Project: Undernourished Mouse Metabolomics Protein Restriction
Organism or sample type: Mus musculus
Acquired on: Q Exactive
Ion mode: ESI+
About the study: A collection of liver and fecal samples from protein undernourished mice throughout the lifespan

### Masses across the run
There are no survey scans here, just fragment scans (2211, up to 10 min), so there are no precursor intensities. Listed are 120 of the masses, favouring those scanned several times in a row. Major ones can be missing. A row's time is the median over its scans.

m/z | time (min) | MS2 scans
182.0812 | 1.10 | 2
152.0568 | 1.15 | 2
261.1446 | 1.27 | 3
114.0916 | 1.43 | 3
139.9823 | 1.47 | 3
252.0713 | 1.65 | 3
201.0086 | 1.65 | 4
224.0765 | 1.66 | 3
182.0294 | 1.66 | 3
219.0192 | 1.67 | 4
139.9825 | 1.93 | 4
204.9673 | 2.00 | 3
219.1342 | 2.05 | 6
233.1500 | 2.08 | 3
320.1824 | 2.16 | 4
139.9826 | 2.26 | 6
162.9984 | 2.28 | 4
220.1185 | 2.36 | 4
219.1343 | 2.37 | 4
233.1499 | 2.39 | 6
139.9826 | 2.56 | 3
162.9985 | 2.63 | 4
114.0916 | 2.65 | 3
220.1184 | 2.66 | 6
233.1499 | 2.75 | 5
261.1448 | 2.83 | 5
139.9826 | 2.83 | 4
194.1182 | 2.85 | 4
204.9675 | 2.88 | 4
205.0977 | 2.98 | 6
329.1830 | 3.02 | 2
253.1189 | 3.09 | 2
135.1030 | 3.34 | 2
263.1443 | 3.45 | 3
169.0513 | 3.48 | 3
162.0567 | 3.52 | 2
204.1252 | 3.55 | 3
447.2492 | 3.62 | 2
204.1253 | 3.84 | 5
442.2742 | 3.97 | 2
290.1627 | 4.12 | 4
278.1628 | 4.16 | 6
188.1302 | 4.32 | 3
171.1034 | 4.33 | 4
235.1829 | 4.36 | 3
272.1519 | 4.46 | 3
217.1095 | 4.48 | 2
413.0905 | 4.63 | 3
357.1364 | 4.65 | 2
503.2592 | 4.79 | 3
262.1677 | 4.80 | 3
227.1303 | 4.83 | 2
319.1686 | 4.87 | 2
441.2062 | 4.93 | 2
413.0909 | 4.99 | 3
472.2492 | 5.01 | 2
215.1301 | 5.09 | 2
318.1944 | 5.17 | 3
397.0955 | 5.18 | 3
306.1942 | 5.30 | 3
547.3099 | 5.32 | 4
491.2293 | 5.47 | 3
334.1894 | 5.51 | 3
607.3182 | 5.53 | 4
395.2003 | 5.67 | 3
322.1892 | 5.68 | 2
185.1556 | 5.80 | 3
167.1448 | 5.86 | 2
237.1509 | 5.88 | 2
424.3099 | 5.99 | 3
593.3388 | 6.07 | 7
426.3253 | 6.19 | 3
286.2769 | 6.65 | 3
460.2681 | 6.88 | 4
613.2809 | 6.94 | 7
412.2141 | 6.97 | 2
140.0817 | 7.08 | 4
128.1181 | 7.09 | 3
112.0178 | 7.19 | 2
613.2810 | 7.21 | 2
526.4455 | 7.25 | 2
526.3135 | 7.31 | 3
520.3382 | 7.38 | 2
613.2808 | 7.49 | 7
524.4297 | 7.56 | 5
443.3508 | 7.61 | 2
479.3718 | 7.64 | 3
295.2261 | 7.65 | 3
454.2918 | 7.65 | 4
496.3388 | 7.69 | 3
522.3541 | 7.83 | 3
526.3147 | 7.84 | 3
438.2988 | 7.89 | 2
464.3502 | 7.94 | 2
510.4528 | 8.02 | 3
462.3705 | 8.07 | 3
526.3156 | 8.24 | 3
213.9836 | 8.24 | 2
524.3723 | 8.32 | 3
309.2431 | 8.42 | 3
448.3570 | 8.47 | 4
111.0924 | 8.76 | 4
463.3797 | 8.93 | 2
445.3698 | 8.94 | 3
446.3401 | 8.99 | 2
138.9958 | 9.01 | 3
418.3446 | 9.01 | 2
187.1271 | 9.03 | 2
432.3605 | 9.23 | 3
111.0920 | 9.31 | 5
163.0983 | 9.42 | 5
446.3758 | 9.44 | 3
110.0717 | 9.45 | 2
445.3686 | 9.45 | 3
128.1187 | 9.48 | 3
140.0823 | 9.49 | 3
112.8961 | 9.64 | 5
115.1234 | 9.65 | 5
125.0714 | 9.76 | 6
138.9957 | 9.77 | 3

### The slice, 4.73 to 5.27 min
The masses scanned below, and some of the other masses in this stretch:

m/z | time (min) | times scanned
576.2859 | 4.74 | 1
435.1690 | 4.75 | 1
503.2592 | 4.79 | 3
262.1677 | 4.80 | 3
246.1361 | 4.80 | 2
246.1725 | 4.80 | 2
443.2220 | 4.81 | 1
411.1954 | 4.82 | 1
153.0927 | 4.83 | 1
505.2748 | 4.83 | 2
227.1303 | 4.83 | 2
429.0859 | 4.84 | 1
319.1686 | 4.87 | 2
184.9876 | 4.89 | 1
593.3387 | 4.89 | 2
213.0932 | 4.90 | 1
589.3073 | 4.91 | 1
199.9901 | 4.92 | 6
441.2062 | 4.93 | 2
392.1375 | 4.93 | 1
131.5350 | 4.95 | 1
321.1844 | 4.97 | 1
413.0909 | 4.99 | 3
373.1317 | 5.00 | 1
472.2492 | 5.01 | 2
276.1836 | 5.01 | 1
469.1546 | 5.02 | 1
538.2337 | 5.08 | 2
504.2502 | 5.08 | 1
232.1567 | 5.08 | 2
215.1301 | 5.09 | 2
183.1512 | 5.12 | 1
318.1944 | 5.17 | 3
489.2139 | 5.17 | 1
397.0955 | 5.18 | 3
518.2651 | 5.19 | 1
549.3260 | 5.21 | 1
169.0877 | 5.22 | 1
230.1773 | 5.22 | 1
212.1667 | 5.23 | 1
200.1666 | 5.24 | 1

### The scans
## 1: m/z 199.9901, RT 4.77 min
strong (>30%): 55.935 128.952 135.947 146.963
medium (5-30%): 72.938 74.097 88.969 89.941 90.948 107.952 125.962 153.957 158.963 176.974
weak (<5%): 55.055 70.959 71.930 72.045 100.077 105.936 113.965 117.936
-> Reads as inorganic or metal-containing ion.

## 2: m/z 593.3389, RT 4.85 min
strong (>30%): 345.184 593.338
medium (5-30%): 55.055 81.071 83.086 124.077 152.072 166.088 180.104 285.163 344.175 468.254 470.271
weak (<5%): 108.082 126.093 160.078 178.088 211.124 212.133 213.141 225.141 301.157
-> Best ion formula, uncertain: C33H45N4O6+. Class: Tetrapyrroles and derivatives. A better scan would help confirm this.
Candidates for C33H44N4O6 [M+H]+, with the chance of each: Urobilinogen, CCC1=C(C)C(Cc2[nH]c(Cc3[nH]c(CC4NC(=O)C(C)=C4CC)c(C)c3CCC(=O)O)c(CCC(=O)O)c2C)NC1=O (28%); not listed (72%)
Annotated peaks: 55.055 C4H7+; 81.071 C6H9+; 83.086 C6H11+; 124.077 C7H10NO+; 126.093 C7H12NO+; 152.072 C8H10NO2+; 160.078 C10H10NO+; 166.088 C9H12NO2+; 178.088 C10H12NO2+; 180.104 C10H14NO2+; 211.124 C14H15N2+; 213.141 C14H17N2+; 225.141 C15H17N2+; 344.175 C22H22N3O+; 593.338 precursor

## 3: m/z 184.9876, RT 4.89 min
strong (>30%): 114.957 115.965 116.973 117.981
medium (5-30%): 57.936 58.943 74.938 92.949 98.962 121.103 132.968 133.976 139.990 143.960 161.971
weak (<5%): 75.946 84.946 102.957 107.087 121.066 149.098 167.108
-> Reads as inorganic or metal-containing ion.

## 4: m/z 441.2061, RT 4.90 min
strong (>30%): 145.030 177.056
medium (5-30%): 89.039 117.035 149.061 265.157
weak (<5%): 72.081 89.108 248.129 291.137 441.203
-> [M+H]+ of C24H28N2O6. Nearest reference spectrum Diferuloyl putrescine, O(C)c1cc(C=CC(=O)NCCCCNC(=O)C=Cc2ccc(O)c(OC)c2)ccc1O; the fit is partial, so an isomer is as likely. Compound class: Benzenoids > Phenols.
Annotated peaks: 117.035 C8H5O+; 145.030 C9H5O2+; 149.061 C9H9O2+; 177.056 C10H9O3+; 248.129 C14H18NO3+; 441.203 precursor

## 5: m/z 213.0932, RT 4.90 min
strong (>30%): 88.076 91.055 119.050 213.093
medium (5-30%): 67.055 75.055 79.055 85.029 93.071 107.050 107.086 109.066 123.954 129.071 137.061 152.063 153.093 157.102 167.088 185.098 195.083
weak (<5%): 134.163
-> Best ion formula, uncertain: C14H13O2+. A better scan would help confirm this.
Candidates, with the chance of each: stilbene-4,4'-diol, Oc1ccc(C=Cc2ccc(O)cc2)cc1 as [M+H]+ (11%); 2-(hydroxymethyl)-6-[(4-hydroxyphenyl)methyl]phenol, OCc1cccc(Cc2ccc(O)cc2)c1O as [M+H-H2O]+ (5%); OCc1ccc(O)c(Cc2ccc(O)cc2)c1 as [M+H-H2O]+ (3%); not listed (81%)
Annotated peaks: 67.055 C5H7+; 79.055 C6H7+; 85.029 C4H5O2+; 91.055 C7H7+; 93.071 C7H9+; 107.050 C7H7O+; 109.066 C7H9O+; 119.050 C8H7O+ (C6H6O lost); 129.071 C10H9+ (C4H4O2 lost); 137.061 C8H9O2+ (C6H4 lost); 157.102 C12H13+ (C2O2 lost); 167.088 C13H11+ (CH2O2 lost); 185.098 C13H13O+ (CO lost); 195.083 C14H11O+ (H2O lost); 213.093 precursor

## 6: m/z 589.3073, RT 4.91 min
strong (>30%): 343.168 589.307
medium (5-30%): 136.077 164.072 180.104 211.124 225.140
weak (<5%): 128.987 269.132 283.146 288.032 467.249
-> Tentatively C=CC1=C(C)C(CC2=NC(=Cc3[nH]c(CC4NC(=O)C(C)=C4CC)c(C)c3CCC(=O)O)C(CCC(=O)O)=C2C)NC1=O (C33H40N4O6, [M+H]+). Class: Tetrapyrroles and derivatives.
Candidates for C33H40N4O6 [M+H]+, with the chance of each: C=CC1=C(C)C(CC2=NC(=Cc3[nH]c(CC4NC(=O)C(C)=C4CC)c(C)c3CCC(=O)O)C(CCC(=O)O)=C2C)NC1=O (64%); not listed (36%)
Annotated peaks: 136.077 C8H10NO+; 164.072 C9H10NO2+; 180.104 C10H14NO2+; 211.124 C14H15N2+; 225.140 C15H17N2+; 589.307 precursor

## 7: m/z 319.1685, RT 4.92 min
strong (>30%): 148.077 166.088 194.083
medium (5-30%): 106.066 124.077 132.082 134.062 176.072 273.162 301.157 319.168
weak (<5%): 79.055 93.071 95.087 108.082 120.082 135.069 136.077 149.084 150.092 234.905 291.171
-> C17H23N2O4+; most likely C17H22N2O4 as [M+H]+. No structure assigned. A better scan would help confirm this.
Annotated peaks: 106.066 C7H8N+; 124.077 C7H10NO+; 132.082 C9H10N+; 134.062 C8H8NO+; 136.077 C8H10NO+; 148.077 C9H10NO+; 166.088 C9H12NO2+; 176.072 C10H10NO2+; 194.083 C10H12NO3+; 273.162 C16H21N2O2+ (CH2O2 lost); 301.157 C17H21N2O3+ (H2O lost); 319.168 precursor

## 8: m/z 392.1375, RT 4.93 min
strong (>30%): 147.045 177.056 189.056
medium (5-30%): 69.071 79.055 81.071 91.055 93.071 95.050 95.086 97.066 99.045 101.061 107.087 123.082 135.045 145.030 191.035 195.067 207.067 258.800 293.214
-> C19H22NO8+; most likely C19H18O8 as [M+NH4]+. No structure assigned.
Annotated peaks: 69.071 C5H9+; 79.055 C6H7+; 81.071 C6H9+; 91.055 C7H7+; 93.071 C7H9+; 95.050 C6H7O+; 95.086 C7H11+; 97.066 C6H9O+; 99.045 C5H7O2+; 101.061 C5H9O2+; 107.087 C8H11+; 123.082 C8H11O+; 135.045 C8H7O2+; 145.030 C9H5O2+; 147.045 C9H7O2+; 177.056 C10H9O3+; 189.056 C11H9O3+; 191.035 C10H7O4+; 195.067 C10H11O4+; 207.067 C11H11O4+

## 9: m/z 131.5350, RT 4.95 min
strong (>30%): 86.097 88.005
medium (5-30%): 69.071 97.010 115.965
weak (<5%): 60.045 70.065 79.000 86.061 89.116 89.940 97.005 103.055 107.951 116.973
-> Unassigned.

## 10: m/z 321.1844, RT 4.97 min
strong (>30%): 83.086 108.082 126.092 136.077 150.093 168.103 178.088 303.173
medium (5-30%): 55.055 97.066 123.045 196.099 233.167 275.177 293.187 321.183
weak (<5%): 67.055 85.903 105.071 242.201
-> C17H25N2O4+; most likely C17H24N2O4 as [M+H]+. No structure assigned. A better scan would help confirm this.
Annotated peaks: 55.055 C4H7+; 67.055 C5H7+; 83.086 C6H11+; 97.066 C6H9O+; 105.071 C8H9+; 108.082 C7H10N+; 123.045 C7H7O2+; 126.092 C7H12NO+; 136.077 C8H10NO+; 150.093 C9H12NO+; 168.103 C9H14NO2+; 178.088 C10H12NO2+; 196.099 C10H14NO3+; 233.167 C14H21N2O+ (C3H4O3 lost); 275.177 C16H23N2O2+ (CH2O2 lost); 293.187 C16H25N2O3+ (CO lost); 303.173 C17H23N2O3+ (H2O lost); 321.183 precursor

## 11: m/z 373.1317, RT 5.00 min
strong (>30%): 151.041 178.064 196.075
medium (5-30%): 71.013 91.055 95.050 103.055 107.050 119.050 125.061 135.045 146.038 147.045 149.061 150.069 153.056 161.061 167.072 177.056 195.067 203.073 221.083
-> C20H21O7+; most likely C20H20O7 as [M+H]+. No structure assigned.
Candidates for C20H20O7 [M+H]+, with the chance of each: COc1cc(C(=O)C(CO)Oc2ccc(C=CC=O)cc2OC)ccc1O (in silico) (18%); not listed (82%)
Annotated peaks: 71.013 C3H3O2+; 91.055 C7H7+; 95.050 C6H7O+; 103.055 C8H7+; 107.050 C7H7O+; 119.050 C8H7O+; 125.061 C7H9O2+; 135.045 C8H7O2+; 147.045 C9H7O2+; 149.061 C9H9O2+; 151.041 C8H7O3+; 153.056 C8H9O3+; 161.061 C10H9O2+; 167.072 C9H11O3+; 177.056 C10H9O3+; 195.067 C10H11O4+; 203.073 C12H11O3+; 221.083 C12H13O4+

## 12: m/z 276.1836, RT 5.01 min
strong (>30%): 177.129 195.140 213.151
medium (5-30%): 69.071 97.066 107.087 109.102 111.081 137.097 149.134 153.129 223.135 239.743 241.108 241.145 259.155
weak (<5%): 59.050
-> C13H26NO5+; most likely C13H22O5 as [M+NH4]+. No structure assigned. A better scan would help confirm this.
Annotated peaks: 59.050 C3H7O+; 69.071 C5H9+; 97.066 C6H9O+; 107.087 C8H11+; 109.102 C8H13+; 111.081 C7H11O+; 137.097 C9H13O+; 149.134 C11H17+; 153.129 C10H17O+; 177.129 C12H17O+; 195.140 C12H19O2+; 213.151 C12H21O3+ (CH5NO2 lost); 223.135 C13H19O3+ (2 H2O + NH3 lost); 241.145 C13H21O4+ (H2O + NH3 lost); 259.155 C13H23O5+ (NH3 lost)

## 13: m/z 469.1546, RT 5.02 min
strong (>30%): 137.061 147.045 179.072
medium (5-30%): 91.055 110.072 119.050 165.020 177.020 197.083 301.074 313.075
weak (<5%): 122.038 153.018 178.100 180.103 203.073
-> C25H25O9+; most likely C25H24O9 as [M+H]+. No structure assigned.
Annotated peaks: 91.055 C7H7+; 119.050 C8H7O+; 137.061 C8H9O2+; 147.045 C9H7O2+; 153.018 C7H5O4+; 165.020 C8H5O4+; 177.020 C9H5O4+; 179.072 C10H11O3+; 197.083 C10H13O4+; 301.074 C16H13O6+; 313.075 C17H13O6+

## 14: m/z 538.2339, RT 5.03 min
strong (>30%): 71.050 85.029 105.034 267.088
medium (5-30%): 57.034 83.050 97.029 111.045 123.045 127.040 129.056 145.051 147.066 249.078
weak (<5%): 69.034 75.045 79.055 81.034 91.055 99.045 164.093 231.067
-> C26H36NO11+; most likely C26H32O11 as [M+NH4]+. No structure assigned.
Annotated peaks: 57.034 C3H5O+; 69.034 C4H5O+; 71.050 C4H7O+; 83.050 C5H7O+; 85.029 C4H5O2+; 91.055 C7H7+; 97.029 C5H5O2+; 105.034 C7H5O+; 111.045 C6H7O2+; 123.045 C7H7O2+; 127.040 C6H7O3+; 129.056 C6H9O3+; 145.051 C6H9O4+; 147.066 C6H11O4+; 164.093 C6H14NO4+; 249.078 C13H13O5+; 267.088 C13H15O6+

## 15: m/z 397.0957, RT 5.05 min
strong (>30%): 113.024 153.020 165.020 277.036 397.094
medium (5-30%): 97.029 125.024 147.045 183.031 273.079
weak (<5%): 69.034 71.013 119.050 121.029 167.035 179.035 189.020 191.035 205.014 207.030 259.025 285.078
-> C21H17O8+; most likely C21H16O8 as [M+H]+. No structure assigned. Class: Flavonoids.
Annotated peaks: 97.029 C5H5O2+; 113.024 C5H5O3+; 119.050 C8H7O+; 125.024 C6H5O3+; 147.045 C9H7O2+; 153.020 C7H5O4+; 165.020 C8H5O4+; 167.035 C8H7O4+; 183.031 C8H7O5+; 273.079 C15H13O5+; 277.036 C13H9O7+; 285.078 C16H13O5+; 397.094 precursor

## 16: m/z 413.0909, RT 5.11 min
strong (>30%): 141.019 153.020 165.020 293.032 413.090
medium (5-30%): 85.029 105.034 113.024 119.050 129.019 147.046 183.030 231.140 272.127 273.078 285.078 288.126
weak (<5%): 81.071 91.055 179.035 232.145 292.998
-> C21H17O9+; most likely C21H16O9 as [M+H]+. No structure assigned.
Annotated peaks: 85.029 C4H5O2+; 91.055 C7H7+; 105.034 C7H5O+; 113.024 C5H5O3+; 119.050 C8H7O+; 129.019 C5H5O4+; 141.019 C6H5O4+; 147.046 C9H7O2+; 153.020 C7H5O4+; 165.020 C8H5O4+; 179.035 C9H7O4+; 183.030 C8H7O5+; 273.078 C15H13O5+; 285.078 C16H13O5+; 293.032 C13H9O8+; 413.090 precursor

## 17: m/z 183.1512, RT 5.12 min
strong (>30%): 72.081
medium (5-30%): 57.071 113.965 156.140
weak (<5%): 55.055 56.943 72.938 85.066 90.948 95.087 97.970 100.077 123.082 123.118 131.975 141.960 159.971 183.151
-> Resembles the [M+NH4]+ spectrum of 2,8-dimethyl-1-oxa-8-azaspiro[4.5]decan-3-one (CC1OC2(CCN(C)CC2)CC1=O, m/z 201.1598); the precursor differs by -H2O. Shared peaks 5, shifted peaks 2. That gives C10H19N2O+. The scaffold is a hypothesis.
Annotated peaks: 55.055 C4H7+; 57.071 C4H9+; 72.081 C4H10N+; 85.066 C5H9O+ (C5H10N2 lost); 156.140 C9H18NO+ (HCN lost); 183.151 precursor

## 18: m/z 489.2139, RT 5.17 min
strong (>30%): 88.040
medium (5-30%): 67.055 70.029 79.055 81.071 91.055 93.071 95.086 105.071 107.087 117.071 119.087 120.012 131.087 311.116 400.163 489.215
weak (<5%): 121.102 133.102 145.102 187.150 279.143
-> Fragments with one fitting formula: 107.087 C8H11+, 95.086 C7H11+, 93.071 C7H9+, 88.040 C3H6NO2+, 81.071 C6H9+, 70.029 C3H4NO+, 67.055 C5H7+.

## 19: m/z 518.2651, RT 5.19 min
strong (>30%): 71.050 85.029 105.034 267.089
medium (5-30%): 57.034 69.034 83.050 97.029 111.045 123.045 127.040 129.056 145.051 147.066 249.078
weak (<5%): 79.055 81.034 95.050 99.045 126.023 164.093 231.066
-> C24H40NO11+; most likely C24H36O11 as [M+NH4]+. No structure assigned.
Annotated peaks: 57.034 C3H5O+; 69.034 C4H5O+; 71.050 C4H7O+; 83.050 C5H7O+; 85.029 C4H5O2+; 97.029 C5H5O2+; 99.045 C5H7O2+; 105.034 C7H5O+; 111.045 C6H7O2+; 123.045 C7H7O2+; 127.040 C6H7O3+; 129.056 C6H9O3+; 145.051 C6H9O4+; 147.066 C6H11O4+; 249.078 C13H13O5+; 267.089 C13H15O6+

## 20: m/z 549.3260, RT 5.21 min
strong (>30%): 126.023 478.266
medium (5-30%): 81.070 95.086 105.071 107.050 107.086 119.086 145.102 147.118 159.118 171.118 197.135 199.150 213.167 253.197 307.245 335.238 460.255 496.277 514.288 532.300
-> [M+NH4]+ of C26H45NO8S; a weak lead is CC(CC(O)C(=O)NCCS(=O)(=O)O)C1CCC2C3C(O)CC4CC(O)CCC4(C)C3CC(O)C12C or something close to it. Class: Steroids and steroid derivatives.
Candidates for C26H45NO8S [M+NH4]+, with the chance of each: CC(CC(O)C(=O)NCCS(=O)(=O)O)C1CCC2C3C(O)CC4CC(O)CCC4(C)C3CC(O)C12C (25%); CC(CC(O)C(=O)NCCS(=O)(=O)O)C1CC(O)C2C3C(O)CC4CC(O)CCC4(C)C3CCC12C (7%); not listed (68%)
Annotated peaks: 81.070 C6H9+; 95.086 C7H11+; 105.071 C8H9+; 107.050 C7H7O+; 107.086 C8H11+; 119.086 C9H11+; 126.023 C2H8NO3S+; 145.102 C11H13+; 147.118 C11H15+; 159.118 C12H15+; 171.118 C13H15+; 460.255 C26H38NO4S+; 478.266 C26H40NO5S+; 496.277 C26H42NO6S+ (2 H2O + NH3 lost); 514.288 C26H44NO7S+ (H2O + NH3 lost); 532.300 C26H46NO8S+ (NH3 lost)

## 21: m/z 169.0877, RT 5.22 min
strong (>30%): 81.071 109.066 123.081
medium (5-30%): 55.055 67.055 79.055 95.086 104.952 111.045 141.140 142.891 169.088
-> C9H13O3+; most likely C9H12O3 as [M+H]+. No structure assigned. A better scan would help confirm this.
Candidates for C9H12O3 [M+H]+, with the chance of each: 3-methyl-2-(3-oxobutyl)-2H-furan-5-one, CC(=O)CCC1OC(=O)C=C1C (36%); 3,5-dimethyl-5-(2-oxopropyl)furan-2-one, CC(=O)CC1(C)C=C(C)C(=O)O1 (9%); CC(=O)CCC1=C(C)COC1=O (in silico) (5%); not listed (50%)
Annotated peaks: 55.055 C4H7+; 67.055 C5H7+; 79.055 C6H7+ (C3H6O3 lost); 81.071 C6H9+ (C3H4O3 lost); 95.086 C7H11+ (C2H2O3 lost); 109.066 C7H9O+ (C2H4O2 lost); 111.045 C6H7O2+ (C3H6O lost); 123.081 C8H11O+ (CH2O2 lost); 169.088 precursor

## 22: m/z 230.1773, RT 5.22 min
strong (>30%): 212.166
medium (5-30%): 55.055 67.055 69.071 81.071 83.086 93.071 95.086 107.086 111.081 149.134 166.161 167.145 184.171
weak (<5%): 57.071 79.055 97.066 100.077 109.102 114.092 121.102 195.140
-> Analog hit: Dodecanedioic acid | O=C(O)CCCCCCCCCCC(=O)O | [M+H]+ | delta -0.9840 | +HN -O. 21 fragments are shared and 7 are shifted. Likely C12H23NO3, observed as [M+H]+. Treat the relationship as a lead only.
Annotated peaks: 55.055 C4H7+; 57.071 C4H9+; 67.055 C5H7+; 69.071 C5H9+; 79.055 C6H7+; 81.071 C6H9+; 83.086 C6H11+; 93.071 C7H9+; 95.086 C7H11+; 97.066 C6H9O+; 100.077 C5H10NO+; 107.086 C8H11+; 109.102 C8H13+; 111.081 C7H11O+; 114.092 C6H12NO+; 121.102 C9H13+; 149.134 C11H17+; 166.161 C11H20N+ (CH2O2 + H2O lost); 167.145 C11H19O+ (CH5NO2 lost); 184.171 C11H22NO+ (CH2O2 lost); 195.140 C12H19O2+ (H2O + NH3 lost); 212.166 C12H22NO2+ (H2O lost)

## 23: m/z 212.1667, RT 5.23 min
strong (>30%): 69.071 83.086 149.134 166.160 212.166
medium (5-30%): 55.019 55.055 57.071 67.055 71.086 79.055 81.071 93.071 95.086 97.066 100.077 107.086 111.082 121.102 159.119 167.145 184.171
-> Comes out with scan 22, and together they fit one molecule, C12H23NO3, as [M+H]+ there and [M+H-H2O]+ here. The ion is then C12H22NO2+.
Candidates, with the chance of each: azacyclotridecane-2,13-dione, O=C1CCCCCCCCCCC(=O)N1 as [M+H]+ (16%); 12-amino-12-oxododecanoic acid, NC(=O)CCCCCCCCCCC(=O)O as [M+H-H2O]+ (in silico) (9%); not listed (75%)
Annotated peaks: 55.019 C3H3O+; 55.055 C4H7+; 57.071 C4H9+; 67.055 C5H7+; 69.071 C5H9+; 71.086 C5H11+; 79.055 C6H7+; 81.071 C6H9+; 83.086 C6H11+; 93.071 C7H9+; 95.086 C7H11+; 97.066 C6H9O+; 100.077 C5H10NO+; 107.086 C8H11+; 111.082 C7H11O+; 121.102 C9H13+ (C3H9NO2 lost); 149.134 C11H17+ (CH5NO2 lost); 159.119 C12H15+ (2 H2O + NH3 lost); 166.160 C11H20N+ (CH2O2 lost); 167.145 C11H19O+ (CH3NO lost); 184.171 C11H22NO+ (CO lost); 212.166 precursor

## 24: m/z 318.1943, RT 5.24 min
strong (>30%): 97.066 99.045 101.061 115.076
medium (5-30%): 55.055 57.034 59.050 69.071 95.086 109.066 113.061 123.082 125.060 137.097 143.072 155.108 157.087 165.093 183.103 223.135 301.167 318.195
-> C15H28NO6+; most likely C15H24O6 as [M+NH4]+. No structure assigned. A better scan would help confirm this.
Annotated peaks: 55.055 C4H7+; 57.034 C3H5O+; 59.050 C3H7O+; 69.071 C5H9+; 95.086 C7H11+; 97.066 C6H9O+; 99.045 C5H7O2+; 101.061 C5H9O2+; 109.066 C7H9O+; 113.061 C6H9O2+; 115.076 C6H11O2+; 123.082 C8H11O+; 125.060 C7H9O2+; 137.097 C9H13O+; 143.072 C7H11O3+; 155.108 C9H15O2+; 157.087 C8H13O3+; 165.093 C10H13O2+; 183.103 C10H15O3+; 223.135 C13H19O3+; 301.167 C15H25O6+ (NH3 lost); 318.195 precursor

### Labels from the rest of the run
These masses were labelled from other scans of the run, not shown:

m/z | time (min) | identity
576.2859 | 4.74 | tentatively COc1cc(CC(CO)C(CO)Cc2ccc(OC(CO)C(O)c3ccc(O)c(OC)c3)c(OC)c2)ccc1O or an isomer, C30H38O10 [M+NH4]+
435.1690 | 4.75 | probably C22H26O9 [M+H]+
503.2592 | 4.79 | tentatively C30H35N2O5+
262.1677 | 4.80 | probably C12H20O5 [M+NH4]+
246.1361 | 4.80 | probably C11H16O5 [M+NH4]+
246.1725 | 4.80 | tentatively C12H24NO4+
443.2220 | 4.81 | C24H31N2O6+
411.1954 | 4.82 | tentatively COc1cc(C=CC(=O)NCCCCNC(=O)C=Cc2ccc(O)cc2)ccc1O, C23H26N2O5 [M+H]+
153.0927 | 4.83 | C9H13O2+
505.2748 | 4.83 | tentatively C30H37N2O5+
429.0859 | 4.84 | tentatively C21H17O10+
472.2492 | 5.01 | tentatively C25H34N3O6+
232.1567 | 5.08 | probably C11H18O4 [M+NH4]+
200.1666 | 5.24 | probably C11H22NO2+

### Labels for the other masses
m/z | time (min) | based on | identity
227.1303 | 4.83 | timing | probably [M+H-H2O]+ of the molecule that gives 262.1677 (C12H20O5)
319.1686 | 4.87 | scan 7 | probably C17H22N2O4 [M+H]+
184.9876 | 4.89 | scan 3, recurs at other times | probably an inorganic or metal-containing ion (perhaps background, or a peak's tail)
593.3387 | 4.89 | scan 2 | tentatively C33H45N4O6+
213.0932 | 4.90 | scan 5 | tentatively C14H13O2+
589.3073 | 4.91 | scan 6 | tentatively C=CC1=C(C)C(CC2=NC(=Cc3[nH]c(CC4NC(=O)C(C)=C4CC)c(C)c3CCC(=O)O)C(CCC(=O)O)=C2C)NC1=O, C33H40N4O6 [M+H]+
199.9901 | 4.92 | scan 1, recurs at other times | probably an inorganic or metal-containing ion (perhaps background, or a peak's tail)
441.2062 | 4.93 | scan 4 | tentatively Diferuloyl putrescine or an isomer, C24H28N2O6 [M+H]+
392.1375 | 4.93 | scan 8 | probably C19H18O8 [M+NH4]+
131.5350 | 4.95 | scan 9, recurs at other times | unknown (perhaps background, or a peak's tail)
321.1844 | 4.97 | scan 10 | probably C17H24N2O4 [M+H]+
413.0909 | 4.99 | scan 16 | probably C21H16O9 [M+H]+
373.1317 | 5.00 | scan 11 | probably C20H20O7 [M+H]+
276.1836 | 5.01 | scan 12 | probably C13H22O5 [M+NH4]+
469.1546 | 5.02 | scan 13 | probably C25H24O9 [M+H]+
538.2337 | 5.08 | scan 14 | probably C26H32O11 [M+NH4]+
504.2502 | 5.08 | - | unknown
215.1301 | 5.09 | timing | probably [M+H]+ of the molecule that gives 232.1567 (C11H18O4)
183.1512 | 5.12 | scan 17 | C10H19N2O+
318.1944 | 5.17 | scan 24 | probably C15H24O6 [M+NH4]+
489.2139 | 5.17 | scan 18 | unknown
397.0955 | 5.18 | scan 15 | probably C21H16O8 [M+H]+
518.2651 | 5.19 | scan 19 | probably C24H36O11 [M+NH4]+
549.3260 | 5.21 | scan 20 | tentatively CC(CC(O)C(=O)NCCS(=O)(=O)O)C1CCC2C3C(O)CC4CC(O)CCC4(C)C3CC(O)C12C or an isomer, C26H45NO8S [M+NH4]+
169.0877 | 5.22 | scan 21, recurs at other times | probably C9H12O3 [M+H]+ (perhaps background, or a peak's tail)
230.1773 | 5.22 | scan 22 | probably C12H23NO3 [M+H]+
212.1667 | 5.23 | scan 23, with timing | probably [M+H-H2O]+ of the molecule that gives 230.1773 (C12H23NO3)

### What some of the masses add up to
- At 4.80 min, 2 masses probably come from one molecule, C12H20O5: 262.1677 [M+NH4]+ and 227.1303 [M+H-H2O]+.
- At 5.08 min, 2 masses probably come from one molecule, C11H18O4: 232.1567 [M+NH4]+ and 215.1301 [M+H]+.
- At 5.22 min, 2 masses probably come from one molecule, C12H23NO3: 230.1773 [M+H]+ and 212.1667 [M+H-H2O]+.